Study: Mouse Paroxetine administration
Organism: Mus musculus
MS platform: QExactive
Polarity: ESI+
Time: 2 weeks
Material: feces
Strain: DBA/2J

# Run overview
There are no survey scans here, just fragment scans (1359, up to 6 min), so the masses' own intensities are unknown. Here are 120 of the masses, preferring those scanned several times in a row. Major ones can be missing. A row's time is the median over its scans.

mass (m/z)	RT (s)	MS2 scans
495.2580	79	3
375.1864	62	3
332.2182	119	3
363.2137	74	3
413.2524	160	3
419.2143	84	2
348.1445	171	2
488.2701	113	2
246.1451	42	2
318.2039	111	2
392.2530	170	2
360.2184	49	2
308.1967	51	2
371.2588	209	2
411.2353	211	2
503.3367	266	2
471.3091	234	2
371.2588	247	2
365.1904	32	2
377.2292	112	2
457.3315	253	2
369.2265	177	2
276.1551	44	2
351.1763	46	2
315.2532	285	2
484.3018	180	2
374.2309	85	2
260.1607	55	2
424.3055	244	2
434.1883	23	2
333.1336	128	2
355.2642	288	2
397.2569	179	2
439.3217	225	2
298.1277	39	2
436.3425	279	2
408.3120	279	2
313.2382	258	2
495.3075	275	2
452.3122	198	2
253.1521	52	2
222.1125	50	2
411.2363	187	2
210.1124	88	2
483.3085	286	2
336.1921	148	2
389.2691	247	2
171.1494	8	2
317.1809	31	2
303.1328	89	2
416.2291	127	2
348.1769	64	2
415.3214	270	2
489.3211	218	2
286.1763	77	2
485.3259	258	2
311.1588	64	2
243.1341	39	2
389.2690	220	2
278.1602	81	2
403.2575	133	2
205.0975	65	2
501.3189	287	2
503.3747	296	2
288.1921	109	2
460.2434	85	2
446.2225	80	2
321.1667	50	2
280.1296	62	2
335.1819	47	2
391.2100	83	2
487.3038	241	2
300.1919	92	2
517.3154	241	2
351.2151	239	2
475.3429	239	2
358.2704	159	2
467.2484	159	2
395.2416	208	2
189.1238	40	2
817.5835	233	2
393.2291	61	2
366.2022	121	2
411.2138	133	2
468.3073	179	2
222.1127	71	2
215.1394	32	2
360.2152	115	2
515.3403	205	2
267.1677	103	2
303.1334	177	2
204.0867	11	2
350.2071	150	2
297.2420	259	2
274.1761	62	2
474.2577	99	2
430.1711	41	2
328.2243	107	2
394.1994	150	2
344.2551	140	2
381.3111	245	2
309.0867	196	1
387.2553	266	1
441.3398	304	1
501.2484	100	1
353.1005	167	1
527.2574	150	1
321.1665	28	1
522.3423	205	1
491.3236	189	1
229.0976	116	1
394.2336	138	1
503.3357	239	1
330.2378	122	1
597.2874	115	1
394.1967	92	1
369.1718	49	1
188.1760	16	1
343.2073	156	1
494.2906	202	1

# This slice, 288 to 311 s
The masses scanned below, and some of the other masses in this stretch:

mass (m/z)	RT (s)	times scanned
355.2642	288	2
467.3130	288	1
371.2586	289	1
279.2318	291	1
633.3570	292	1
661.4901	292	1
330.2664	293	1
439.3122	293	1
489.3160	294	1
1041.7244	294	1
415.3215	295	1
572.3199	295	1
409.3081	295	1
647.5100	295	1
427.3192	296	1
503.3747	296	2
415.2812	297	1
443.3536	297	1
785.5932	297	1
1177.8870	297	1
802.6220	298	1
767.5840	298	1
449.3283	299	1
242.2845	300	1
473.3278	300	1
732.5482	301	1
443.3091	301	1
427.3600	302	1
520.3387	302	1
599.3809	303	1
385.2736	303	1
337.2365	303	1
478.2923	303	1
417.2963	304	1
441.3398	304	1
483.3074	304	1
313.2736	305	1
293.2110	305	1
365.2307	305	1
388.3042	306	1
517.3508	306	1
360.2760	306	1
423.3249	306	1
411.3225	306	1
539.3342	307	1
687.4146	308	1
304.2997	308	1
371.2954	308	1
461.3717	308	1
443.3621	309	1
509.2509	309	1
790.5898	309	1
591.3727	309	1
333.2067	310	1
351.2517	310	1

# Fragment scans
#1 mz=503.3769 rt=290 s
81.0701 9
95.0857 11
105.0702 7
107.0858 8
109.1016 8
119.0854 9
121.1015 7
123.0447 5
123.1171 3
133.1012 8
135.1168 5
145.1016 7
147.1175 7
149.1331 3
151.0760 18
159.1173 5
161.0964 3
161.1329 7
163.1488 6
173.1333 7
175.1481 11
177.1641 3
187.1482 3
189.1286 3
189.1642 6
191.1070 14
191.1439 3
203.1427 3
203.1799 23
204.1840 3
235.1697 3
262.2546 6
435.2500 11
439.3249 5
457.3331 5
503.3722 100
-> Composition C31H51O5+; not identified further. Confidence 0.97.
Fragment ions:
- m/z 81.0701 C6H9+
- m/z 95.0857 C7H11+
- m/z 105.0702 C8H9+
- m/z 107.0858 C8H11+
- m/z 109.1016 C8H13+
- m/z 119.0854 C9H11+
- m/z 121.1015 C9H13+
- m/z 123.0447 C7H7O2+
- m/z 123.1171 C9H15+
- m/z 133.1012 C10H13+
- m/z 135.1168 C10H15+
- m/z 145.1016 C11H13+
- m/z 147.1175 C11H15+
- m/z 149.1331 C11H17+
- m/z 151.0760 C9H11O2+
- m/z 159.1173 C12H15+
- m/z 161.0964 C11H13O+
- m/z 161.1329 C12H17+
- m/z 163.1488 C12H19+
- m/z 173.1333 C13H17+
- m/z 175.1481 C13H19+
- m/z 177.1641 C13H21+
- m/z 187.1482 C14H19+
- m/z 189.1286 C13H17O+
- m/z 189.1642 C14H21+
- m/z 191.1070 C12H15O2+
- m/z 191.1439 C13H19O+
- m/z 203.1427 C14H19O+
- m/z 203.1799 C15H23+
- m/z 235.1697 C15H23O2+
- m/z 457.3331 C29H45O4+ (loss of C2H6O)
- m/z 503.3722 C31H51O5+ precursor

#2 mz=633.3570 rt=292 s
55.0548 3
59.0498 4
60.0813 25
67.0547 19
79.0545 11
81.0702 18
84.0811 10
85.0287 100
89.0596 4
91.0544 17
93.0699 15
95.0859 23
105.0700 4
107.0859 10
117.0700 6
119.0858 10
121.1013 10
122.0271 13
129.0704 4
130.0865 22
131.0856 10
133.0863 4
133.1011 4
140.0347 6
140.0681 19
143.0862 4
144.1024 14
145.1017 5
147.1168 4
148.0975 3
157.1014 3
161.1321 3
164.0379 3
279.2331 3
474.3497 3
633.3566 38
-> Fragments with one fitting formula: 144.1024 C7H14NO2+, 140.0347 C6H6NO3+, 131.0856 C10H11+, 121.1013 C9H13+, 119.0858 C9H11+, 117.0700 C9H9+, 107.0859 C8H11+, 95.0859 C7H11+, 93.0699 C7H9+, 91.0544 C7H7+, 85.0287 C4H5O2+, 84.0811 C5H10N+, 81.0702 C6H9+, 79.0545 C6H7+, 67.0547 C5H7+, 60.0813 C3H10N+.

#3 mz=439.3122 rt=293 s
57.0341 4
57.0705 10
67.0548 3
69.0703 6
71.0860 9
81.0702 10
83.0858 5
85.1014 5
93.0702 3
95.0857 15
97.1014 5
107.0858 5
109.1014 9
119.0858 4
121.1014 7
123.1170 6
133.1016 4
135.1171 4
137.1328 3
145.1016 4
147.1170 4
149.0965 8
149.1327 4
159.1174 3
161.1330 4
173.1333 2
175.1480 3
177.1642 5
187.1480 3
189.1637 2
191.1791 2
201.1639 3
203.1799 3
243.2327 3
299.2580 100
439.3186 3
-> Fragments with one fitting formula: 123.1170 C9H15+, 121.1014 C9H13+, 109.1014 C8H13+, 95.0857 C7H11+, 85.1014 C6H13+, 83.0858 C6H11+, 81.0702 C6H9+, 71.0860 C5H11+, 69.0703 C5H9+, 57.0705 C4H9+.

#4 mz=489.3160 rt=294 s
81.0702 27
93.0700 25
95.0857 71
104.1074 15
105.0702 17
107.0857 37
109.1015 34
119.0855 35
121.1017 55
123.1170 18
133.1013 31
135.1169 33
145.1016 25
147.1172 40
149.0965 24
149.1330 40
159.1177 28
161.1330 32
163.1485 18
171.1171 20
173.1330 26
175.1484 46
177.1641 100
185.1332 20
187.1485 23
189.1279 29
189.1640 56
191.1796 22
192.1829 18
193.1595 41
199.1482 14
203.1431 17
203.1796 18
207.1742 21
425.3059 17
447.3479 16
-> Ranked ion formulas (unconfirmed): C24H45N2O8+ 0.08. Fragments with one fitting formula: 173.1330 C13H17+, 171.1171 C13H15+, 163.1485 C12H19+, 161.1330 C12H17+, 159.1177 C12H15+, 149.1330 C11H17+, 147.1172 C11H15+, 145.1016 C11H13+, 135.1169 C10H15+, 133.1013 C10H13+, 123.1170 C9H15+, 121.1017 C9H13+, 119.0855 C9H11+, 109.1015 C8H13+, 107.0857 C8H11+, 105.0702 C8H9+, 104.1074 C5H14NO+, 95.0857 C7H11+, 93.0700 C7H9+, 81.0702 C6H9+.

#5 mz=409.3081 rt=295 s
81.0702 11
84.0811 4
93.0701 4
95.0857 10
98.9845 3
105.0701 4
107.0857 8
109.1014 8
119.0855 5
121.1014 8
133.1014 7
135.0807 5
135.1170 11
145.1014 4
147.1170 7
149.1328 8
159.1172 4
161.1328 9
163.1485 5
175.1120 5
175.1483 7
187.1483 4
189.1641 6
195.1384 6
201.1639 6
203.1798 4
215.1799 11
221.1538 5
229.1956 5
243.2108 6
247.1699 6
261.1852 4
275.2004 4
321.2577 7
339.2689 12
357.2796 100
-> Ranked ion formulas (unconfirmed): C28H41O2+ 0.34. Fragments with one fitting formula: 163.1485 C12H19+, 161.1328 C12H17+, 149.1328 C11H17+, 147.1170 C11H15+, 135.1170 C10H15+, 133.1014 C10H13+, 121.1014 C9H13+, 109.1014 C8H13+, 107.0857 C8H11+, 95.0857 C7H11+, 81.0702 C6H9+.

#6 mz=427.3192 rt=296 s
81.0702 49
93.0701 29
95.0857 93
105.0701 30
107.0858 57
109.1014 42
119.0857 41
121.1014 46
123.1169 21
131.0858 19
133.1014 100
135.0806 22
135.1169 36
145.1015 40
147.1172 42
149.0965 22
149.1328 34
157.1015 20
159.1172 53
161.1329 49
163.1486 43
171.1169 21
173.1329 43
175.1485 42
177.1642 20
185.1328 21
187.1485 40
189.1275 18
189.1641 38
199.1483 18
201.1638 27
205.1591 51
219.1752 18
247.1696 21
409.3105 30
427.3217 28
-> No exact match. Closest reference: Asiatic Acid, CC1CCC2(C(=O)O)CCC3(C)C(=CCC4C5(C)CC(O)C(O)C(C)(CO)C5CCC43C)C2C1C ([M+H-H2O]+ 471.3469), shifted by -44.0262 (-C2H4O). That gives C28H43O3+. The scaffold is a hypothesis.
Fragment ions:
- m/z 81.0702 C6H9+
- m/z 93.0701 C7H9+
- m/z 95.0857 C7H11+
- m/z 105.0701 C8H9+
- m/z 107.0858 C8H11+
- m/z 109.1014 C8H13+
- m/z 119.0857 C9H11+
- m/z 121.1014 C9H13+
- m/z 131.0858 C10H11+
- m/z 133.1014 C10H13+
- m/z 135.1169 C10H15+
- m/z 145.1015 C11H13+
- m/z 147.1172 C11H15+
- m/z 149.1328 C11H17+
- m/z 157.1015 C12H13+
- m/z 159.1172 C12H15+
- m/z 161.1329 C12H17+
- m/z 163.1486 C12H19+
- m/z 171.1169 C13H15+
- m/z 173.1329 C13H17+
- m/z 175.1485 C13H19+
- m/z 177.1642 C13H21+
- m/z 187.1485 C14H19+
- m/z 189.1641 C14H21+
- m/z 199.1483 C15H19+
- m/z 201.1638 C15H21+
- m/z 205.1591 C14H21O+
- m/z 219.1752 C15H23O+
- m/z 247.1696 C16H23O2+ (loss of C12H20O)
- m/z 409.3105 C28H41O2+ (loss of H2O)
- m/z 427.3217 C28H43O3+ precursor

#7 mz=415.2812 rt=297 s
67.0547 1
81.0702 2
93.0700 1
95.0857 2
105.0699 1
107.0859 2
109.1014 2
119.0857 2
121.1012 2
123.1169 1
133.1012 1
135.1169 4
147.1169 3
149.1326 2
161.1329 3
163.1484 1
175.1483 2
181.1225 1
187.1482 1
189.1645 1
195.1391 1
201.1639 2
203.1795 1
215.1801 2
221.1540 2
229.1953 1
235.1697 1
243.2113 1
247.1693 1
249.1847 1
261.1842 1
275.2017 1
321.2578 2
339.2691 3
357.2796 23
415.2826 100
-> [M+Na]+ of C24H40O4; probably ChenoDeoxyCholic acid, CC(CCC(=O)O)C1CCC2C3C(O)CC4CC(O)CCC4(C)C3CCC12C or a near isomer. Confidence 0.85.
Fragment ions:
- m/z 81.0702 C6H9+
- m/z 95.0857 C7H11+
- m/z 107.0859 C8H11+
- m/z 109.1014 C8H13+
- m/z 119.0857 C9H11+
- m/z 121.1012 C9H13+
- m/z 133.1012 C10H13+
- m/z 135.1169 C10H15+
- m/z 147.1169 C11H15+
- m/z 149.1326 C11H17+
- m/z 161.1329 C12H17+
- m/z 163.1484 C12H19+
- m/z 175.1483 C13H19+
- m/z 181.1225 C11H17O2+
- m/z 189.1645 C14H21+
- m/z 195.1391 C12H19O2+
- m/z 201.1639 C15H21+
- m/z 203.1795 C15H23+
- m/z 215.1801 C16H23+
- m/z 221.1540 C14H21O2+ (loss of C10H19NaO2)
- m/z 243.2113 C18H27+ (loss of C6H13NaO4)
- m/z 247.1693 C16H23O2+ (loss of C8H17NaO2)
- m/z 275.2017 C18H27O2+ (loss of C6H13NaO2)
- m/z 321.2578 C24H33+
- m/z 339.2691 C24H35O+
- m/z 357.2796 C24H37O2+
- m/z 415.2826 C24H40NaO4+ precursor

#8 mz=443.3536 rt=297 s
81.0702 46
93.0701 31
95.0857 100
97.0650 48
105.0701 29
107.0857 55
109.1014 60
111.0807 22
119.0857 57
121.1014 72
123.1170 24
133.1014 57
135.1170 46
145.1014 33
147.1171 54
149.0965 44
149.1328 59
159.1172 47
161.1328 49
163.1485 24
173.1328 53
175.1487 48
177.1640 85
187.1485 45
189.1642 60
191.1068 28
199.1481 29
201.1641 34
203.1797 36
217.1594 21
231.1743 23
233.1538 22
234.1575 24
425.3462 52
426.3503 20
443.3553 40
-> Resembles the [M+H]+ spectrum of 22-Hydoxy-2-hopen-1-one (CC(C)(O)C1CCC2(C)C1CCC1(C)C2CCC2C3(C)C(=O)C=CC(C)(C)C3CCC21C, m/z 441.3727); the precursor differs by +O -CH2. So [M+H]+ of C29H46O3. Treat the relationship as a lead only.
Fragment ions:
- m/z 81.0702 C6H9+
- m/z 93.0701 C7H9+
- m/z 95.0857 C7H11+
- m/z 97.0650 C6H9O+
- m/z 105.0701 C8H9+
- m/z 107.0857 C8H11+
- m/z 109.1014 C8H13+
- m/z 111.0807 C7H11O+
- m/z 119.0857 C9H11+
- m/z 121.1014 C9H13+
- m/z 123.1170 C9H15+
- m/z 133.1014 C10H13+
- m/z 135.1170 C10H15+
- m/z 145.1014 C11H13+
- m/z 147.1171 C11H15+
- m/z 149.0965 C10H13O+
- m/z 149.1328 C11H17+
- m/z 159.1172 C12H15+
- m/z 161.1328 C12H17+
- m/z 163.1485 C12H19+
- m/z 173.1328 C13H17+
- m/z 175.1487 C13H19+
- m/z 177.1640 C13H21+
- m/z 187.1485 C14H19+
- m/z 189.1642 C14H21+
- m/z 199.1481 C15H19+
- m/z 201.1641 C15H21+
- m/z 203.1797 C15H23+
- m/z 217.1594 C15H21O+
- m/z 443.3553 C29H47O3+ precursor

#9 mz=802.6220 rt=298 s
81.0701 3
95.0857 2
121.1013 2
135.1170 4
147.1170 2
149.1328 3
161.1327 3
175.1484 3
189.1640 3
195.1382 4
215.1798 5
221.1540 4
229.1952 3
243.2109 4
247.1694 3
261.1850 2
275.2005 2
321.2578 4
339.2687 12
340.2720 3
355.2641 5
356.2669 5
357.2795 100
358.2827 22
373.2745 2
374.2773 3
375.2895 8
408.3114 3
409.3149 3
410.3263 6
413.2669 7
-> Elutes with scan 7, and together they fit one molecule, C24H40O4, as [M+Na]+ there and [2M+NH4]+ here. The ion is then C48H84NO8+.
Fragment ions:
- m/z 195.1382 C12H19O2+
- m/z 215.1798 C16H23+
- m/z 221.1540 C14H21O2+
- m/z 339.2687 C24H35O+
- m/z 355.2641 C24H35O2+
- m/z 357.2795 C24H37O2+
- m/z 375.2895 C24H39O3+
- m/z 410.3263 C24H44NO4+
- m/z 413.2669 C26H37O4+

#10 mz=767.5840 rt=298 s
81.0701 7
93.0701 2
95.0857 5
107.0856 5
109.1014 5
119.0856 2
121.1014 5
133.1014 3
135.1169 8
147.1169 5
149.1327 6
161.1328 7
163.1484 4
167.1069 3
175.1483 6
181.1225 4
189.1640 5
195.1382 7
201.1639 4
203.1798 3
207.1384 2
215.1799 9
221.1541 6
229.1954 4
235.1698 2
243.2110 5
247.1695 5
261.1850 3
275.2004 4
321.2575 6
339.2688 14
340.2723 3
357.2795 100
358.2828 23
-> [M+H]+ of C48H78O7; a weak lead is CC(CCC(=O)OC1CCC2(C)C(CCC3C2CC(O)C2(C)C(C(C)CCC(=O)O)CCC32)C1)C1CCC2C3CCC4CC(O)CCC4(C)C3CC(O)C12C or something close to it. Confidence 0.51. Likely class: Steroids and steroid derivatives.
Fragment ions:
- m/z 81.0701 C6H9+
- m/z 95.0857 C7H11+
- m/z 107.0856 C8H11+
- m/z 109.1014 C8H13+
- m/z 121.1014 C9H13+
- m/z 135.1169 C10H15+
- m/z 147.1169 C11H15+
- m/z 149.1327 C11H17+
- m/z 161.1328 C12H17+
- m/z 175.1483 C13H19+
- m/z 189.1640 C14H21+
- m/z 195.1382 C12H19O2+
- m/z 215.1799 C16H23+
- m/z 221.1541 C14H21O2+
- m/z 229.1954 C17H25+
- m/z 243.2110 C18H27+
- m/z 247.1695 C16H23O2+
- m/z 275.2004 C18H27O2+
- m/z 321.2575 C24H33+
- m/z 339.2688 C24H35O+
- m/z 357.2795 C24H37O2+

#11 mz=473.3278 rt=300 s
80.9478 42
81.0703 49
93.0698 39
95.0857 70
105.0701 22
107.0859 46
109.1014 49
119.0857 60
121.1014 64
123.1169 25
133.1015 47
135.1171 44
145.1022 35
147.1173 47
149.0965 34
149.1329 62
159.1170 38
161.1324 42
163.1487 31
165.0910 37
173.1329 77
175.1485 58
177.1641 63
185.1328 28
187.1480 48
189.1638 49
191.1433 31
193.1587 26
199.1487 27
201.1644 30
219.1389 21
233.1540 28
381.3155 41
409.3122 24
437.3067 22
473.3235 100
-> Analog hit: Platanic acid | CC(=O)C1CCC2(C(=O)O)CCC3(C)C(CCC4C5(C)CCC(O)C(C)(C)C5CCC43C)C12 | [M+H]+ | delta +13.9793 | +O -H2. That gives C29H44O5 ([M+H]+). Likely change: CH2 oxidized to a carbonyl. The scaffold is a hypothesis.
Fragment ions:
- m/z 81.0703 C6H9+
- m/z 93.0698 C7H9+
- m/z 95.0857 C7H11+
- m/z 105.0701 C8H9+
- m/z 107.0859 C8H11+
- m/z 109.1014 C8H13+
- m/z 119.0857 C9H11+
- m/z 121.1014 C9H13+
- m/z 123.1169 C9H15+
- m/z 133.1015 C10H13+
- m/z 135.1171 C10H15+
- m/z 145.1022 C11H13+
- m/z 147.1173 C11H15+
- m/z 149.0965 C10H13O+
- m/z 149.1329 C11H17+
- m/z 159.1170 C12H15+
- m/z 161.1324 C12H17+
- m/z 163.1487 C12H19+
- m/z 173.1329 C13H17+
- m/z 175.1485 C13H19+
- m/z 177.1641 C13H21+
- m/z 185.1328 C14H17+
- m/z 187.1480 C14H19+
- m/z 189.1638 C14H21+
- m/z 191.1433 C13H19O+
- m/z 201.1644 C15H21+
- m/z 219.1389 C14H19O2+
- m/z 233.1540 C15H21O2+
- m/z 409.3122 C28H41O2+ (loss of CH2O2 + H2O)
- m/z 437.3067 C29H41O3+ (loss of 2 H2O)
- m/z 473.3235 C29H45O5+ precursor

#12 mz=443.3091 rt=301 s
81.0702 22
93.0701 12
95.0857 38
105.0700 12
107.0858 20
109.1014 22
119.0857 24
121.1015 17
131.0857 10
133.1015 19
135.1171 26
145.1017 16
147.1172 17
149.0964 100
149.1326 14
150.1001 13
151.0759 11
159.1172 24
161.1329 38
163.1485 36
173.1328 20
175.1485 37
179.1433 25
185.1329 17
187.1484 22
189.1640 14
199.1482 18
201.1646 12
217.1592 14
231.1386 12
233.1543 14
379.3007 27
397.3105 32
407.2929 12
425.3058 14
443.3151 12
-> Fragments with one fitting formula: 173.1328 C13H17+, 163.1485 C12H19+, 161.1329 C12H17+, 159.1172 C12H15+, 149.1326 C11H17+, 147.1172 C11H15+, 145.1017 C11H13+, 135.1171 C10H15+, 133.1015 C10H13+, 131.0857 C10H11+, 121.1015 C9H13+, 119.0857 C9H11+, 109.1014 C8H13+, 107.0858 C8H11+, 105.0700 C8H9+, 95.0857 C7H11+, 93.0701 C7H9+, 81.0702 C6H9+.

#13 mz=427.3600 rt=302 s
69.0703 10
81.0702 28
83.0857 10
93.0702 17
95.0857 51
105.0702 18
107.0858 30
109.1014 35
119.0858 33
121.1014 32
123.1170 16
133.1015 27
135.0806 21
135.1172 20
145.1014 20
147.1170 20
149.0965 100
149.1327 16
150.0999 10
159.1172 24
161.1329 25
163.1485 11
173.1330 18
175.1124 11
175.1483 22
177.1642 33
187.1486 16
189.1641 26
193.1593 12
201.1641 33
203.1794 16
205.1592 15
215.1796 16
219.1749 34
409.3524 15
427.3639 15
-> Composition C29H47O2+; not identified further. Confidence 0.99.
Fragment ions:
- m/z 69.0703 C5H9+
- m/z 81.0702 C6H9+
- m/z 83.0857 C6H11+
- m/z 93.0702 C7H9+
- m/z 95.0857 C7H11+
- m/z 105.0702 C8H9+
- m/z 107.0858 C8H11+
- m/z 109.1014 C8H13+
- m/z 119.0858 C9H11+
- m/z 121.1014 C9H13+
- m/z 123.1170 C9H15+
- m/z 133.1015 C10H13+
- m/z 135.0806 C9H11O+
- m/z 135.1172 C10H15+
- m/z 145.1014 C11H13+
- m/z 147.1170 C11H15+
- m/z 149.0965 C10H13O+
- m/z 149.1327 C11H17+
- m/z 159.1172 C12H15+
- m/z 161.1329 C12H17+
- m/z 163.1485 C12H19+
- m/z 173.1330 C13H17+
- m/z 175.1124 C12H15O+
- m/z 175.1483 C13H19+
- m/z 177.1642 C13H21+
- m/z 187.1486 C14H19+
- m/z 189.1641 C14H21+
- m/z 193.1593 C13H21O+
- m/z 201.1641 C15H21+
- m/z 203.1794 C15H23+
- m/z 205.1592 C14H21O+
- m/z 215.1796 C16H23+
- m/z 219.1749 C15H23O+

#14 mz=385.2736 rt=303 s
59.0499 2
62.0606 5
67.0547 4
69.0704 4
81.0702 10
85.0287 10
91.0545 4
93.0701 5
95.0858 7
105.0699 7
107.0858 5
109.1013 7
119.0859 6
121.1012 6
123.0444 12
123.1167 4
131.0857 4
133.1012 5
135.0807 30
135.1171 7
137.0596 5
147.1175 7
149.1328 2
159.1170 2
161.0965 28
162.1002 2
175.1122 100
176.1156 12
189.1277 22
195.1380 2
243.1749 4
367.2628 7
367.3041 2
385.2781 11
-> Composition C25H37O3+; not identified further. Confidence 0.98.
Fragment ions:
- m/z 67.0547 C5H7+
- m/z 69.0704 C5H9+
- m/z 81.0702 C6H9+
- m/z 85.0287 C4H5O2+
- m/z 91.0545 C7H7+
- m/z 93.0701 C7H9+
- m/z 95.0858 C7H11+
- m/z 105.0699 C8H9+
- m/z 107.0858 C8H11+
- m/z 109.1013 C8H13+
- m/z 119.0859 C9H11+
- m/z 121.1012 C9H13+
- m/z 123.0444 C7H7O2+
- m/z 131.0857 C10H11+
- m/z 133.1012 C10H13+
- m/z 135.0807 C9H11O+
- m/z 135.1171 C10H15+
- m/z 137.0596 C8H9O2+
- m/z 147.1175 C11H15+
- m/z 161.0965 C11H13O+
- m/z 175.1122 C12H15O+
- m/z 189.1277 C13H17O+ (loss of C12H20O2)
- m/z 367.2628 C25H35O2+ (loss of H2O)
- m/z 385.2781 C25H37O3+ precursor

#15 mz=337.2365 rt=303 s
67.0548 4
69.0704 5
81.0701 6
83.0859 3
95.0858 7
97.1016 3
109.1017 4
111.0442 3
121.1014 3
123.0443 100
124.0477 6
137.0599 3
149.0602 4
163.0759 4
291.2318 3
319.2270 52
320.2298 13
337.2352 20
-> Composition C20H33O4+; not identified further. Confidence 0.92.
Fragment ions:
- m/z 67.0548 C5H7+
- m/z 69.0704 C5H9+
- m/z 81.0701 C6H9+
- m/z 95.0858 C7H11+
- m/z 109.1017 C8H13+
- m/z 123.0443 C7H7O2+
- m/z 163.0759 C10H11O2+ (loss of C10H22O2)
- m/z 319.2270 C20H31O3+ (loss of H2O)
- m/z 337.2352 C20H33O4+ precursor

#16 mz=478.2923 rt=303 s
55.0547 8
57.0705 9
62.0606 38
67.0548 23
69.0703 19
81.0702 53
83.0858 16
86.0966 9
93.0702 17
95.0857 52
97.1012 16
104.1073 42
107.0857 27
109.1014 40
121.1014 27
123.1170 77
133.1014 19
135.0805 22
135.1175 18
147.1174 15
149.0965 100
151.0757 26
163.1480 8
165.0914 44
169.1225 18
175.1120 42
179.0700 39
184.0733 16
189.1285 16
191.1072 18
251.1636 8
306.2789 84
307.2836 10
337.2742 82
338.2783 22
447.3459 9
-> Best ion formula, uncertain: C23H45NO7P+. Confidence 0.82.
Fragment ions:
- m/z 55.0547 C4H7+
- m/z 57.0705 C4H9+
- m/z 62.0606 C2H8NO+
- m/z 67.0548 C5H7+
- m/z 69.0703 C5H9+
- m/z 81.0702 C6H9+
- m/z 83.0858 C6H11+
- m/z 86.0966 C5H12N+
- m/z 93.0702 C7H9+
- m/z 95.0857 C7H11+
- m/z 97.1012 C7H13+
- m/z 104.1073 C5H14NO+
- m/z 107.0857 C8H11+
- m/z 109.1014 C8H13+
- m/z 121.1014 C9H13+
- m/z 123.1170 C9H15+
- m/z 133.1014 C10H13+
- m/z 135.0805 C9H11O+
- m/z 135.1175 C10H15+
- m/z 147.1174 C11H15+
- m/z 149.0965 C10H13O+
- m/z 151.0757 C9H11O2+
- m/z 163.1480 C12H19+
- m/z 165.0914 C10H13O2+
- m/z 169.1225 C10H17O2+
- m/z 175.1120 C12H15O+
- m/z 179.0700 C10H11O3+
- m/z 184.0733 C5H15NO4P+
- m/z 189.1285 C13H17O+
- m/z 191.1072 C12H15O2+
- m/z 251.1636 C15H23O3+
- m/z 306.2789 C20H36NO+ (loss of C3H9O6P)
- m/z 337.2742 C21H37O3+ (loss of C2H8NO4P)

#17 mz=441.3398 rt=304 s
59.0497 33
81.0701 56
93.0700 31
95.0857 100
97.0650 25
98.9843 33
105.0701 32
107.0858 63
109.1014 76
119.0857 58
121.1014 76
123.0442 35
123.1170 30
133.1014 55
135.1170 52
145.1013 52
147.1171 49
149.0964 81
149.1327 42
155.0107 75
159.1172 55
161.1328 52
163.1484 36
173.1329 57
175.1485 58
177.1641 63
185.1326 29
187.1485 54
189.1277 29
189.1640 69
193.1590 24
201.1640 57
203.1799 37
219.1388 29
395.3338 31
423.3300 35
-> Composition C29H45O3+; not identified further. Confidence 0.99.
Fragment ions:
- m/z 59.0497 C3H7O+
- m/z 81.0701 C6H9+
- m/z 93.0700 C7H9+
- m/z 95.0857 C7H11+
- m/z 97.0650 C6H9O+
- m/z 105.0701 C8H9+
- m/z 107.0858 C8H11+
- m/z 109.1014 C8H13+
- m/z 119.0857 C9H11+
- m/z 121.1014 C9H13+
- m/z 123.0442 C7H7O2+
- m/z 123.1170 C9H15+
- m/z 133.1014 C10H13+
- m/z 135.1170 C10H15+
- m/z 145.1013 C11H13+
- m/z 147.1171 C11H15+
- m/z 149.0964 C10H13O+
- m/z 149.1327 C11H17+
- m/z 159.1172 C12H15+
- m/z 161.1328 C12H17+
- m/z 163.1484 C12H19+
- m/z 173.1329 C13H17+
- m/z 175.1485 C13H19+
- m/z 177.1641 C13H21+
- m/z 185.1326 C14H17+
- m/z 187.1485 C14H19+
- m/z 189.1277 C13H17O+
- m/z 189.1640 C14H21+
- m/z 193.1590 C13H21O+
- m/z 201.1640 C15H21+
- m/z 203.1799 C15H23+
- m/z 219.1388 C14H19O2+
- m/z 395.3338 C28H43O+ (loss of CH2O2)

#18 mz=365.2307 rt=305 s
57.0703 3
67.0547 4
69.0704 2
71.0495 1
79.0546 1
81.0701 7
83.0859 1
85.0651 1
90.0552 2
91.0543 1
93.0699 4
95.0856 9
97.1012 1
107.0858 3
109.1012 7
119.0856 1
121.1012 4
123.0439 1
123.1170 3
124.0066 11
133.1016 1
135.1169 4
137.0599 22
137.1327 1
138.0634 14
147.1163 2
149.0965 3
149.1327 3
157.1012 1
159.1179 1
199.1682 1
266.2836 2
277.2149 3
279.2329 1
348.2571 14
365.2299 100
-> Likely formula C19H34O5 ([M+Na]+, ion C19H34NaO5+). This ion alone may not settle the call. Confidence 0.91.
Fragment ions:
- m/z 57.0703 C4H9+
- m/z 67.0547 C5H7+
- m/z 69.0704 C5H9+
- m/z 71.0495 C4H7O+
- m/z 79.0546 C6H7+
- m/z 81.0701 C6H9+
- m/z 83.0859 C6H11+
- m/z 85.0651 C5H9O+
- m/z 91.0543 C7H7+
- m/z 93.0699 C7H9+
- m/z 95.0856 C7H11+
- m/z 97.1012 C7H13+
- m/z 107.0858 C8H11+
- m/z 109.1012 C8H13+
- m/z 119.0856 C9H11+
- m/z 121.1012 C9H13+
- m/z 123.0439 C7H7O2+
- m/z 123.1170 C9H15+
- m/z 133.1016 C10H13+
- m/z 135.1169 C10H15+
- m/z 137.0599 C8H9O2+
- m/z 137.1327 C10H17+
- m/z 147.1163 C11H15+
- m/z 149.0965 C10H13O+
- m/z 149.1327 C11H17+
- m/z 157.1012 C12H13+
- m/z 159.1179 C12H15+
- m/z 279.2329 C18H31O2+ (loss of CH3NaO3)
- m/z 365.2299 C19H34NaO5+ precursor

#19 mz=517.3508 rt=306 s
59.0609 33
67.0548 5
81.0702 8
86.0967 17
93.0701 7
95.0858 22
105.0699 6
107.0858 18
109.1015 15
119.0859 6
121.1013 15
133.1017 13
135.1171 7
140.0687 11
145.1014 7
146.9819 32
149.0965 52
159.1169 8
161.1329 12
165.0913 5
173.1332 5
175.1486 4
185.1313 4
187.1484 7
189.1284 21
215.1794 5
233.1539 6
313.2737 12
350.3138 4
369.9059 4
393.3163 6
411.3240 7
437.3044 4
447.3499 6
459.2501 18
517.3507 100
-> Fragments with one fitting formula: 173.1332 C13H17+, 161.1329 C12H17+, 159.1169 C12H15+, 145.1014 C11H13+, 135.1171 C10H15+, 133.1017 C10H13+, 121.1013 C9H13+, 119.0859 C9H11+, 109.1015 C8H13+, 107.0858 C8H11+, 105.0699 C8H9+, 95.0858 C7H11+, 93.0701 C7H9+, 86.0967 C5H12N+, 81.0702 C6H9+, 67.0548 C5H7+, 59.0609 C2H7N2+.

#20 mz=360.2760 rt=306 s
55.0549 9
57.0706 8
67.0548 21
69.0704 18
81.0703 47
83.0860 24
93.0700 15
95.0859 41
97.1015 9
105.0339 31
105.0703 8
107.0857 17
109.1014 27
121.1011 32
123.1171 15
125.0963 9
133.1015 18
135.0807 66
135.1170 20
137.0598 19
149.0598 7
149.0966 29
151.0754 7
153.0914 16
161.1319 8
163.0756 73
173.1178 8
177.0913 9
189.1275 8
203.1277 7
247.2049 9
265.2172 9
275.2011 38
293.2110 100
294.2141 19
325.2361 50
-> Appears at about the same time as scan 18, and the two masses fit one molecule, C19H34O5, as [M+Na]+ there and [M+NH4]+ here. The ion is then C19H38NO5+.
Fragment ions:
- m/z 55.0549 C4H7+
- m/z 57.0706 C4H9+
- m/z 67.0548 C5H7+
- m/z 69.0704 C5H9+
- m/z 81.0703 C6H9+
- m/z 83.0860 C6H11+
- m/z 93.0700 C7H9+
- m/z 95.0859 C7H11+
- m/z 97.1015 C7H13+
- m/z 105.0339 C7H5O+
- m/z 105.0703 C8H9+
- m/z 107.0857 C8H11+
- m/z 109.1014 C8H13+
- m/z 121.1011 C9H13+
- m/z 123.1171 C9H15+
- m/z 125.0963 C8H13O+
- m/z 133.1015 C10H13+
- m/z 135.0807 C9H11O+
- m/z 135.1170 C10H15+
- m/z 137.0598 C8H9O2+
- m/z 149.0598 C9H9O2+
- m/z 149.0966 C10H13O+
- m/z 151.0754 C9H11O2+
- m/z 153.0914 C9H13O2+
- m/z 161.1319 C12H17+
- m/z 163.0756 C10H11O2+
- m/z 173.1178 C9H17O3+ (loss of C10H21NO2)
- m/z 177.0913 C11H13O2+
- m/z 189.1275 C13H17O+
- m/z 203.1277 C10H19O4+ (loss of C9H19NO)
- m/z 247.2049 C17H27O+
- m/z 265.2172 C17H29O2+
- m/z 275.2011 C18H27O2+
- m/z 293.2110 C18H29O3+
- m/z 325.2361 C19H33O4+ (loss of H2O + NH3)

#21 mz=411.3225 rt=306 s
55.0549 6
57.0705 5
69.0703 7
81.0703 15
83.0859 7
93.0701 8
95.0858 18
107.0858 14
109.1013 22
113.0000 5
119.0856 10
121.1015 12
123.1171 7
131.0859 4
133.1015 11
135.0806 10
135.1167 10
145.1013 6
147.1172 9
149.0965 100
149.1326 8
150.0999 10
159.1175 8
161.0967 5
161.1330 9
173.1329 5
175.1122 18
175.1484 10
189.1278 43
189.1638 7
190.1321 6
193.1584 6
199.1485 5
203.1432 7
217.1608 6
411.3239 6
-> Composition C28H43O2+; not identified further. Confidence 0.99.
Fragment ions:
- m/z 55.0549 C4H7+
- m/z 57.0705 C4H9+
- m/z 69.0703 C5H9+
- m/z 81.0703 C6H9+
- m/z 83.0859 C6H11+
- m/z 93.0701 C7H9+
- m/z 95.0858 C7H11+
- m/z 107.0858 C8H11+
- m/z 109.1013 C8H13+
- m/z 119.0856 C9H11+
- m/z 121.1015 C9H13+
- m/z 123.1171 C9H15+
- m/z 131.0859 C10H11+
- m/z 133.1015 C10H13+
- m/z 135.0806 C9H11O+
- m/z 135.1167 C10H15+
- m/z 145.1013 C11H13+
- m/z 147.1172 C11H15+
- m/z 149.0965 C10H13O+
- m/z 149.1326 C11H17+
- m/z 159.1175 C12H15+
- m/z 161.0967 C11H13O+
- m/z 161.1330 C12H17+
- m/z 173.1329 C13H17+
- m/z 175.1122 C12H15O+
- m/z 175.1484 C13H19+
- m/z 189.1278 C13H17O+
- m/z 189.1638 C14H21+
- m/z 193.1584 C13H21O+
- m/z 199.1485 C15H19+
- m/z 203.1432 C14H19O+
- m/z 411.3239 C28H43O2+ precursor

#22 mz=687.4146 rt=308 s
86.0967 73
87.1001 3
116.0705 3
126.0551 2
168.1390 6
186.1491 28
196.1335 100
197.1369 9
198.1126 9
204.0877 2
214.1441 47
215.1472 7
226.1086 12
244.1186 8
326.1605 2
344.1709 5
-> Likely formula C33H55N3O11 ([M+NH4]+, ion C33H59N4O11+). Confidence 0.93.
Candidates for C33H55N3O11 [M+NH4]+, with the chance of each:
- 20% CC(C)C1OC(=O)C(C(C)C)N(C)C(=O)C(C(C)C)OC(=O)C(C(C)C(=O)O)N(C)C(=O)C(C(C)C)OC(=O)C(C(C)C)N(C)C1=O (in silico)
- 3% CC(C)C1OC(=O)C(C(C)C)N(C)C(=O)C(C(C)C)OC(=O)C(C(C)C)N(C)C(=O)C(C(C)C(=O)O)OC(=O)C(C(C)C)N(C)C1=O (in silico)
- 77% other
Fragment ions:
- m/z 86.0967 C5H12N+
- m/z 168.1390 C10H18NO+
- m/z 186.1491 C10H20NO2+
- m/z 196.1335 C11H18NO2+
- m/z 198.1126 C10H16NO3+
- m/z 214.1441 C11H20NO3+
- m/z 226.1086 C11H16NO4+
- m/z 244.1186 C11H18NO5+
- m/z 344.1709 C16H26NO7+

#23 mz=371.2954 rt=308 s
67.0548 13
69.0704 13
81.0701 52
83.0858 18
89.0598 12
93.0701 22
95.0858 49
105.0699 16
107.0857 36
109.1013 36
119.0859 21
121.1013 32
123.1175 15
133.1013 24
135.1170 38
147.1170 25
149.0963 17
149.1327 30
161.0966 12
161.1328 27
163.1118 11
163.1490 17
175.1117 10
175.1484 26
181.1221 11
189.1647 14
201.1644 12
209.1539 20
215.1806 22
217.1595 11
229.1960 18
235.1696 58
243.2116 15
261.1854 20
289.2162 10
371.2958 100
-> Composition C25H39O2+; not identified further. Confidence 1.00. Likely class: Steroids and steroid derivatives.
Fragment ions:
- m/z 67.0548 C5H7+
- m/z 69.0704 C5H9+
- m/z 81.0701 C6H9+
- m/z 83.0858 C6H11+
- m/z 93.0701 C7H9+
- m/z 95.0858 C7H11+
- m/z 105.0699 C8H9+
- m/z 107.0857 C8H11+
- m/z 109.1013 C8H13+
- m/z 119.0859 C9H11+
- m/z 121.1013 C9H13+
- m/z 123.1175 C9H15+
- m/z 133.1013 C10H13+
- m/z 135.1170 C10H15+
- m/z 147.1170 C11H15+
- m/z 149.0963 C10H13O+
- m/z 149.1327 C11H17+
- m/z 161.0966 C11H13O+
- m/z 161.1328 C12H17+
- m/z 163.1118 C11H15O+
- m/z 163.1490 C12H19+
- m/z 175.1117 C12H15O+ (loss of C13H24O)
- m/z 175.1484 C13H19+ (loss of C12H20O2)
- m/z 181.1221 C11H17O2+ (loss of C14H22)
- m/z 189.1647 C14H21+ (loss of C11H18O2)
- m/z 201.1644 C15H21+ (loss of C10H18O2)
- m/z 209.1539 C13H21O2+ (loss of C12H18)
- m/z 215.1806 C16H23+ (loss of C9H16O2)
- m/z 217.1595 C15H21O+ (loss of C10H18O)
- m/z 229.1960 C17H25+ (loss of C8H14O2)
- m/z 235.1696 C15H23O2+ (loss of C10H16)
- m/z 243.2116 C18H27+ (loss of C7H12O2)
- m/z 261.1854 C17H25O2+ (loss of C8H14)
- m/z 289.2162 C19H29O2+ (loss of C6H10)
- m/z 371.2958 C25H39O2+ precursor

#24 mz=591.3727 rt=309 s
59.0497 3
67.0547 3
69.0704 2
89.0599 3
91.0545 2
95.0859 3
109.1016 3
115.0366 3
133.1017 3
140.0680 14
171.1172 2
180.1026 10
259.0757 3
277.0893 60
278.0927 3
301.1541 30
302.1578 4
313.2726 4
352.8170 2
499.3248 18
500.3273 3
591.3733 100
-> Fragments with one fitting formula: 109.1016 C8H13+, 89.0599 C4H9O2+.

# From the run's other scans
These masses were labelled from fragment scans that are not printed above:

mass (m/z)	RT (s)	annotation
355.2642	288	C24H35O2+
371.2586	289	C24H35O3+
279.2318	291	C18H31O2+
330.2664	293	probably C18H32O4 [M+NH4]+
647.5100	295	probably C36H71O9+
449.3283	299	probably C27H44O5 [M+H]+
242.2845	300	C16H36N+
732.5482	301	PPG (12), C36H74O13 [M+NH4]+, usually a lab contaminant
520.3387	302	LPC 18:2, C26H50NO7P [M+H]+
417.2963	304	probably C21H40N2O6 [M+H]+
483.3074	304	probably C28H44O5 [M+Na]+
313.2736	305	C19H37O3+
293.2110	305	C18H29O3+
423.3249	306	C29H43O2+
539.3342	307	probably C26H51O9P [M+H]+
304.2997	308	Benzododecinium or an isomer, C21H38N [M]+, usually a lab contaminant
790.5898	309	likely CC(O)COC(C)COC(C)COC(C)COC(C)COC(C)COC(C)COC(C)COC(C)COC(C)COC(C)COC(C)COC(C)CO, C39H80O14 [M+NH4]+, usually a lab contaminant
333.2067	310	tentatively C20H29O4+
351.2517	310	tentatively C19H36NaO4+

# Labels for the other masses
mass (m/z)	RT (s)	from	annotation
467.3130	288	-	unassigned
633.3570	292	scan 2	unassigned
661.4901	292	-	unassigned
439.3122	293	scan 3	unassigned
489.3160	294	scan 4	unassigned
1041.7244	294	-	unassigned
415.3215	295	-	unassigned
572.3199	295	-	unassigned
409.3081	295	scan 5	unassigned
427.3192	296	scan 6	C28H43O3+
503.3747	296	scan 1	C31H51O5+
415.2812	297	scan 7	likely ChenoDeoxyCholic acid or an isomer, C24H40O4 [M+Na]+
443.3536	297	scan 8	probably C29H46O3 [M+H]+
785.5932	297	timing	probably [2M+H]+ of the molecule that gives 415.2812 (likely ChenoDeoxyCholic acid or an isomer)
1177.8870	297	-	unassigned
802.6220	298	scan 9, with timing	probably [2M+NH4]+ of the molecule that gives 415.2812 (likely ChenoDeoxyCholic acid or an isomer)
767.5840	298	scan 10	tentatively CC(CCC(=O)OC1CCC2(C)C(CCC3C2CC(O)C2(C)C(C(C)CCC(=O)O)CCC32)C1)C1CCC2C3CCC4CC(O)CCC4(C)C3CC(O)C12C or an isomer, C48H78O7 [M+H]+
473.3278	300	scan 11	probably C29H44O5 [M+H]+
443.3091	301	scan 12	unassigned
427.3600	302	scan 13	C29H47O2+
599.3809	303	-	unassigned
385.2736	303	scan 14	C25H37O3+
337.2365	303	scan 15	C20H33O4+
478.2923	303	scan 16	tentatively C23H45NO7P+
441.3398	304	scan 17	C29H45O3+
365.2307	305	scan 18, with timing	probably [M+Na]+ of the molecule that gives 360.2760 (C19H34O5)
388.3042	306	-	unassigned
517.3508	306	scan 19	unassigned
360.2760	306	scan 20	probably C19H34O5 [M+NH4]+
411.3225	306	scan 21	C28H43O2+
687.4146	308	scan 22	probably C33H55N3O11 [M+NH4]+
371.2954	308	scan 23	C25H39O2+
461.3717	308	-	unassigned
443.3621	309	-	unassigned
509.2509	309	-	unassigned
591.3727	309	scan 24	unassigned

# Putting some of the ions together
- At 297 s, 3 masses probably come from one molecule, likely ChenoDeoxyCholic acid or an isomer (C24H40O4): 415.2812 [M+Na]+, 785.5932 [2M+H]+ and 802.6220 [2M+NH4]+.
- At 306 s, 2 masses probably come from one molecule, C19H34O5: 360.2760 [M+NH4]+ and 365.2307 [M+Na]+.